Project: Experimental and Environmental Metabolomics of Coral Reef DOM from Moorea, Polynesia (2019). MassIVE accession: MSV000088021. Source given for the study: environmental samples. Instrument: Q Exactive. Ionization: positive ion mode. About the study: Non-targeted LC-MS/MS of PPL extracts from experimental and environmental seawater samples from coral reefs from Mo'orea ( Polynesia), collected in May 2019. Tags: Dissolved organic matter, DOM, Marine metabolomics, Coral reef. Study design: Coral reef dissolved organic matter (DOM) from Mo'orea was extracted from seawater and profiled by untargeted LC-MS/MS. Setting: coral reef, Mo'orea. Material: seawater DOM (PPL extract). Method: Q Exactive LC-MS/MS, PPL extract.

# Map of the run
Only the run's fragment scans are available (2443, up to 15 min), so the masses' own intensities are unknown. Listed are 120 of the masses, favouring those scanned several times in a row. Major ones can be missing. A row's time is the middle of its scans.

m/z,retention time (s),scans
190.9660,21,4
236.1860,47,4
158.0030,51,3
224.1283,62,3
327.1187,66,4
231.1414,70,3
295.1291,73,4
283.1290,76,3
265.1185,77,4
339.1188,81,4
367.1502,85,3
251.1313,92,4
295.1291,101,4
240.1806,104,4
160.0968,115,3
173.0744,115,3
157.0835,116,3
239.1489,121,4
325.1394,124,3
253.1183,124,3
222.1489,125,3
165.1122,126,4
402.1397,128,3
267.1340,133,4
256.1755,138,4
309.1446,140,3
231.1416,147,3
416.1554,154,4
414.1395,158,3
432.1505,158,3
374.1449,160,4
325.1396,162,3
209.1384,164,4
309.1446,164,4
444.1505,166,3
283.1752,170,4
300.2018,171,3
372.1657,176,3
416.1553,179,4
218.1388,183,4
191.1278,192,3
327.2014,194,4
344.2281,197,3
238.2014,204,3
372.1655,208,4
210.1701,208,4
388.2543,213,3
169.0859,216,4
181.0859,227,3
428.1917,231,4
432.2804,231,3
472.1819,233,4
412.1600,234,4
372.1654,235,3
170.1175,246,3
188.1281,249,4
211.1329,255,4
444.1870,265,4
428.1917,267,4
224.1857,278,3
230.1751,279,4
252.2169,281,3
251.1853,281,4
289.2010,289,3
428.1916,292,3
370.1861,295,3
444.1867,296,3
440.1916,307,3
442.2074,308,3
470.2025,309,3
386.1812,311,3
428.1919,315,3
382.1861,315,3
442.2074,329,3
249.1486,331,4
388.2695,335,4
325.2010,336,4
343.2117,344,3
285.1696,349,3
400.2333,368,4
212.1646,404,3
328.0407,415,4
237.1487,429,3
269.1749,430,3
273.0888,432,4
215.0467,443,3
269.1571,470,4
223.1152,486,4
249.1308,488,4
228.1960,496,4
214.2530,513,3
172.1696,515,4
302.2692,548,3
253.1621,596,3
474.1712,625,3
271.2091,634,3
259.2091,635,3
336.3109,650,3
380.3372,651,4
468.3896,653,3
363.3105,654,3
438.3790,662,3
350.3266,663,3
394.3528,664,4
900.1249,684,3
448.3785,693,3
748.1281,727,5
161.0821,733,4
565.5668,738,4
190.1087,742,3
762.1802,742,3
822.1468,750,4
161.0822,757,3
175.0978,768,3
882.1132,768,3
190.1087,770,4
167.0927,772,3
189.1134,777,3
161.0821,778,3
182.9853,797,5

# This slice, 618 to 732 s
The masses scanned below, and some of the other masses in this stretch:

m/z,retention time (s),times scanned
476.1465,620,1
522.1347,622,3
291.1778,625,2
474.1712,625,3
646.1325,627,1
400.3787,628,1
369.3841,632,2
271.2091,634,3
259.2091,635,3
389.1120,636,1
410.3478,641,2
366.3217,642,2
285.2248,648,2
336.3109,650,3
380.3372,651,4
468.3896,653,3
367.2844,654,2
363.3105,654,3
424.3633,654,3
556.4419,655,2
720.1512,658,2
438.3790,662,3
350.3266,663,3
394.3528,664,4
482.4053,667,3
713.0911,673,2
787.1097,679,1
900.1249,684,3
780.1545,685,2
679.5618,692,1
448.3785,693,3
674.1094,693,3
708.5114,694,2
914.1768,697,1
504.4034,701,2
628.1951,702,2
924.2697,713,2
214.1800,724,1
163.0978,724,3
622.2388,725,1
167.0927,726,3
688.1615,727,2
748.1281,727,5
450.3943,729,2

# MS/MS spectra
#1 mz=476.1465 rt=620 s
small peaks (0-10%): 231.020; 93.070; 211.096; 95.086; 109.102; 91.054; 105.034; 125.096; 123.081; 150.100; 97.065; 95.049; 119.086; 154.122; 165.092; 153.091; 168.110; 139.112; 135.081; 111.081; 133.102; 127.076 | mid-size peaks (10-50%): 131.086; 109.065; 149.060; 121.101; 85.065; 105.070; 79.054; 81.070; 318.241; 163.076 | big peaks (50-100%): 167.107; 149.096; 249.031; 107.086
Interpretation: By mass alone: 149.096 C10H13O+, 131.086 C10H11+, 125.096 C8H13O+, 123.081 C8H11O+, 121.101 C9H13+, 109.102 C8H13+, 109.065 C7H9O+, 107.086 C8H11+, 105.070 C8H9+, 97.065 C6H9O+, 95.086 C7H11+, 93.070 C7H9+, 91.054 C7H7+, 85.065 C5H9O+, 81.070 C6H9+, 79.054 C6H7+. Candidate ion formulas, none certain: C23H27NO8P+, score 0.21.

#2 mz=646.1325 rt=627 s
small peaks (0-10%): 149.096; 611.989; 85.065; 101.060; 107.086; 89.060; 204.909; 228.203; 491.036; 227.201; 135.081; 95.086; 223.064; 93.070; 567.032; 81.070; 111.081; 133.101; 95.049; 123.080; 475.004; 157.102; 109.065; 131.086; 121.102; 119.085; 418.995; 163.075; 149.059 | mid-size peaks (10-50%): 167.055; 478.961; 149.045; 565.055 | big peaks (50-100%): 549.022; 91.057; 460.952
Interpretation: By mass alone: 157.102 C12H13+, 149.096 C10H13O+, 149.045 C5H9O5+, 135.081 C9H11O+, 133.101 C10H13+, 131.086 C10H11+, 123.080 C8H11O+, 121.102 C9H13+, 119.085 C9H11+, 111.081 C7H11O+, 109.065 C7H9O+, 107.086 C8H11+, 101.060 C5H9O2+, 95.086 C7H11+, 95.049 C6H7O+, 93.070 C7H9+, 89.060 C4H9O2+, 85.065 C5H9O+, 81.070 C6H9+.

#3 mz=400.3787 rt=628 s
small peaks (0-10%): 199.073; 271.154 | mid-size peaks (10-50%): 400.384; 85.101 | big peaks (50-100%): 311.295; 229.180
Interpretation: Tentative composition C24H50NO3+. Estimated probability 0.76.
Peak assignments: m/z 311.295 C20H39O2+ loss of C4H11NO; m/z 229.180 C13H25O3+; m/z 85.101 C6H13+

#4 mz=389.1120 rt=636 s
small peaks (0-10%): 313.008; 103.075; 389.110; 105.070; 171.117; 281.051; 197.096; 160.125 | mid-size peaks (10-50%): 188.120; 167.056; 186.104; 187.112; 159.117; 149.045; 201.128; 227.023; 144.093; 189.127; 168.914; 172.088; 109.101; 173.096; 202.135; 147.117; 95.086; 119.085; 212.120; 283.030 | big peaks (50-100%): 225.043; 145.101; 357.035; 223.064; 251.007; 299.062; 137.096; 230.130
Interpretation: By mass alone: 171.117 C13H15+, 159.117 C12H15+, 147.117 C11H15+, 145.101 C11H13+, 137.096 C9H13O+, 119.085 C9H11+, 109.101 C8H13+, 105.070 C8H9+, 103.075 C5H11O2+, 95.086 C7H11+.

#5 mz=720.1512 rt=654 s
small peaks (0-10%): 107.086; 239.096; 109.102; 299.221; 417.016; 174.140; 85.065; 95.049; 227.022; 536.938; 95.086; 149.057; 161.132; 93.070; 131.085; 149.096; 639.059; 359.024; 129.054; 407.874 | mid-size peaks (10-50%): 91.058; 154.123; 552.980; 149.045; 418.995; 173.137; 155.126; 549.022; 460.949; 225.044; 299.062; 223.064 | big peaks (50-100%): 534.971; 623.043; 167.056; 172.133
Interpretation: By mass alone: 172.133 C9H18NO2+, 161.132 C12H17+, 154.123 C9H16NO+, 149.096 C10H13O+, 149.045 C5H9O5+, 131.085 C10H11+, 109.102 C8H13+, 107.086 C8H11+, 95.086 C7H11+, 95.049 C6H7O+, 93.070 C7H9+, 85.065 C5H9O+.

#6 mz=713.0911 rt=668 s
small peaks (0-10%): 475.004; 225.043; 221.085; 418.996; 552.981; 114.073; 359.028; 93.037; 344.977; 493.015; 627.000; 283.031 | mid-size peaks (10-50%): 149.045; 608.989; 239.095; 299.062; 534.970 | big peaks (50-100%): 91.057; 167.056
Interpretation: Likely siloxane background ion. Estimated probability 0.95.

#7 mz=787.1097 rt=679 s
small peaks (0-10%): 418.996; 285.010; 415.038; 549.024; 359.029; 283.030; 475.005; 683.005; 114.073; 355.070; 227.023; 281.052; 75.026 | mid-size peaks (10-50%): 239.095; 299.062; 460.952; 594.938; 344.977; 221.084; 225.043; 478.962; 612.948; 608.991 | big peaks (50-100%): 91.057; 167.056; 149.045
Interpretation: Likely siloxane background ion. Estimated probability 0.95.

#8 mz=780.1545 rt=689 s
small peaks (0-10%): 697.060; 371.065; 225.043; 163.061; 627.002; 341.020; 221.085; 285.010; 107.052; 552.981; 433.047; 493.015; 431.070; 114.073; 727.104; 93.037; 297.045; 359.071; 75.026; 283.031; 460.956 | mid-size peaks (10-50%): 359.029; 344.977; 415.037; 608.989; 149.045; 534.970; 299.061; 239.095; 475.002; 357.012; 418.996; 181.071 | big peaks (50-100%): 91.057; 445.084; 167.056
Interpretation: By mass alone: 163.061 C7H7N4O+, 149.045 C5H9O5+.

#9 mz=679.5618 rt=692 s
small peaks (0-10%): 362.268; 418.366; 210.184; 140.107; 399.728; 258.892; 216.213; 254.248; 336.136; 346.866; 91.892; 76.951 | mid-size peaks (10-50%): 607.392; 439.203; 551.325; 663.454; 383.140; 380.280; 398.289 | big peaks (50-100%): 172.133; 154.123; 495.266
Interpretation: Tentative composition C40H75N2O6+. Estimated probability 0.68.
Peak assignments: m/z 398.289 C22H40NO5+; m/z 380.280 C22H38NO4+; m/z 362.268 C22H36NO3+; m/z 254.248 C16H32NO+; m/z 210.184 C13H24NO+; m/z 172.133 C9H18NO2+; m/z 154.123 C9H16NO+; m/z 140.107 C8H14NO+

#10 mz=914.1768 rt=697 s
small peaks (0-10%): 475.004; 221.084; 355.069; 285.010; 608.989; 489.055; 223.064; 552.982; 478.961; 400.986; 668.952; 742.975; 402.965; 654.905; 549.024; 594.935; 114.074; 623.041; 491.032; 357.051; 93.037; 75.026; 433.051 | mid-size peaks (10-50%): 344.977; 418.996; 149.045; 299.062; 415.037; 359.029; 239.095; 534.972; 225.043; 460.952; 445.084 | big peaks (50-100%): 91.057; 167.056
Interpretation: Likely siloxane background ion. Estimated probability 0.95.

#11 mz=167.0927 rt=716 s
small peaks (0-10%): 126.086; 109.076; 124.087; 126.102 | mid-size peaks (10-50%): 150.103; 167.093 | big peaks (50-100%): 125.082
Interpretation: Ion C7H11N4O+, likely [M+H]+ of C7H10N4O; structure open. Estimated probability 0.94. Likely class: Organonitrogen compounds.
Peak assignments: m/z 167.093 C7H11N4O+ (precursor); m/z 125.082 C5H9N4+ loss of C2H2O; m/z 124.087 C6H10N3+ loss of HNCO; m/z 109.076 C6H9N2+ loss of CH2N2O
Chance of each structure for C7H10N4O [M+H]+: 6% CC(=O)Nc1nc(C)nc(C)n1 (in silico); 5% CC(=O)Nc1nnc(C)c(C)n1 (in silico); 4% N-[6-(methylamino)pyrimidin-4-yl]acetamide, CNc1cc(NC(C)=O)ncn1; 85% none of these

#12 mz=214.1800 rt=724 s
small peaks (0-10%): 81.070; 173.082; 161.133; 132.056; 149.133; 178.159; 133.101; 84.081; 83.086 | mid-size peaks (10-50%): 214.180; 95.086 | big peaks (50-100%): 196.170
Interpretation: Composition C12H24NO2+; not identified further. Estimated probability 1.00.
Peak assignments: m/z 214.180 C12H24NO2+ (precursor); m/z 196.170 C12H22NO+ loss of H2O; m/z 178.159 C12H20N+ loss of 2 H2O; m/z 161.133 C12H17+ loss of 2 H2O + NH3; m/z 149.133 C11H17+; m/z 95.086 C7H11+; m/z 81.070 C6H9+

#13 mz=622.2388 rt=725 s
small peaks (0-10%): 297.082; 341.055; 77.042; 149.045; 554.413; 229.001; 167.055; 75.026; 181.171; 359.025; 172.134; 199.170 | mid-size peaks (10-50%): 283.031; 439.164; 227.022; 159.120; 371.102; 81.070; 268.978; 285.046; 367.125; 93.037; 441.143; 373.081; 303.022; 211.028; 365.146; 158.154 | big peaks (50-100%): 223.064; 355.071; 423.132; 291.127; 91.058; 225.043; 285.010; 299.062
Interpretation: By mass alone: 158.154 C9H20NO+, 81.070 C6H9+.

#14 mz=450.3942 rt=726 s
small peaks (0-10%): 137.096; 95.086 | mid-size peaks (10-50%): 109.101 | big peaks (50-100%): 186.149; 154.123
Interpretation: Composition C28H52NO3+; not identified further. Estimated probability 1.00. Likely class: Fatty Acyls.
Peak assignments: m/z 186.149 C10H20NO2+; m/z 154.123 C9H16NO+; m/z 109.101 C8H13+

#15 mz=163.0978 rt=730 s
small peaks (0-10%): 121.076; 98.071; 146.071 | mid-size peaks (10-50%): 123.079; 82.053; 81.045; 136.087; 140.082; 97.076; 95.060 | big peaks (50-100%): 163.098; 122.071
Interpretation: Composition C8H11N4+; not identified further. Estimated probability 1.00.
Peak assignments: m/z 163.098 C8H11N4+ (precursor); m/z 136.087 C7H10N3+ loss of HCN; m/z 123.079 C6H9N3+•; m/z 122.071 C6H8N3+ loss of C2H3N; m/z 97.076 C5H9N2+ loss of C3H2N2; m/z 95.060 C5H7N2+ loss of C3H4N2; m/z 81.045 C4H5N2+ loss of C4H6N2

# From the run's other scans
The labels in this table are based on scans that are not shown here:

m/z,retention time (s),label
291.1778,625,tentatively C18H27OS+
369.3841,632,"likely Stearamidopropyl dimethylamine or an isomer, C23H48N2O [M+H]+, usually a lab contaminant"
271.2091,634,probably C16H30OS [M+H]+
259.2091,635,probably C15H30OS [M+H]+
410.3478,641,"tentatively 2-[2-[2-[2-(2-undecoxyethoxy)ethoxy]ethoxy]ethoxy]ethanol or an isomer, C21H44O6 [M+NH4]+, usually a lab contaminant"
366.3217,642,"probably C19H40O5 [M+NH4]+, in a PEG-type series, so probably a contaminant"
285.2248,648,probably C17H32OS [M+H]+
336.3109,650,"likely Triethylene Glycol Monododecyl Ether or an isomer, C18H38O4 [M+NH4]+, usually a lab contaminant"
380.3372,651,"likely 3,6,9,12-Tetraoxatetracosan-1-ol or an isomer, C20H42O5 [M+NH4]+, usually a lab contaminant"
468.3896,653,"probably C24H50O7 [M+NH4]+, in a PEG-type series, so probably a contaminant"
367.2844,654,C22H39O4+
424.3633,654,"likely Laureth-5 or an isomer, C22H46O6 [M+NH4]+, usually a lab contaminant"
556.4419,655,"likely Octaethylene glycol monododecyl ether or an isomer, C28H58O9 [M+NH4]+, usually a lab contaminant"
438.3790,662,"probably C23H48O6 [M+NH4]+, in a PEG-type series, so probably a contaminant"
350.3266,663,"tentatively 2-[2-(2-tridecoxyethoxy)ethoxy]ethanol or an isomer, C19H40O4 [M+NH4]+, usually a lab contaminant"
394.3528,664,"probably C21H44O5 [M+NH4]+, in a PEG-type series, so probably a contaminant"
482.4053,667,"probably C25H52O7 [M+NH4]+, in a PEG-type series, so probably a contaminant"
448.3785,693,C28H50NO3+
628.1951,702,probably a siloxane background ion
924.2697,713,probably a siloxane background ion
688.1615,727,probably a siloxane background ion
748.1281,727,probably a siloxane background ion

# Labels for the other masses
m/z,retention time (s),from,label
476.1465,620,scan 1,not assigned
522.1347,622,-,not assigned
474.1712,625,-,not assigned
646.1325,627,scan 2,not assigned
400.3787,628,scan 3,tentatively C24H50NO3+
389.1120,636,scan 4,not assigned
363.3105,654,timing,"probably [M+H]+ of the molecule that gives 380.3372 (likely 3,6,9,12-Tetraoxatetracosan-1-ol or an isomer), usually a lab contaminant"
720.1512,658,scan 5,not assigned
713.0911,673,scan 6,probably a siloxane background ion
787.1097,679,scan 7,probably a siloxane background ion
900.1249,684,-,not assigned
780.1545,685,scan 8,not assigned
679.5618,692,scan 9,tentatively C40H75N2O6+
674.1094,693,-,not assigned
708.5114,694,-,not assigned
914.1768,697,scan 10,probably a siloxane background ion
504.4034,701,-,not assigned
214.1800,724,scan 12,C12H24NO2+
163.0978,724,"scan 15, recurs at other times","C8H11N4+ (perhaps background, or a peak's tail)"
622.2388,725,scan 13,not assigned
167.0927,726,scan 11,probably C7H10N4O [M+H]+
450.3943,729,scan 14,C28H52NO3+

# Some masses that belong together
- At 651 s, 2 masses probably come from one molecule, likely 3,6,9,12-Tetraoxatetracosan-1-ol or an isomer (C20H42O5), usually a lab contaminant: 380.3372 [M+NH4]+ and 363.3105 [M+H]+.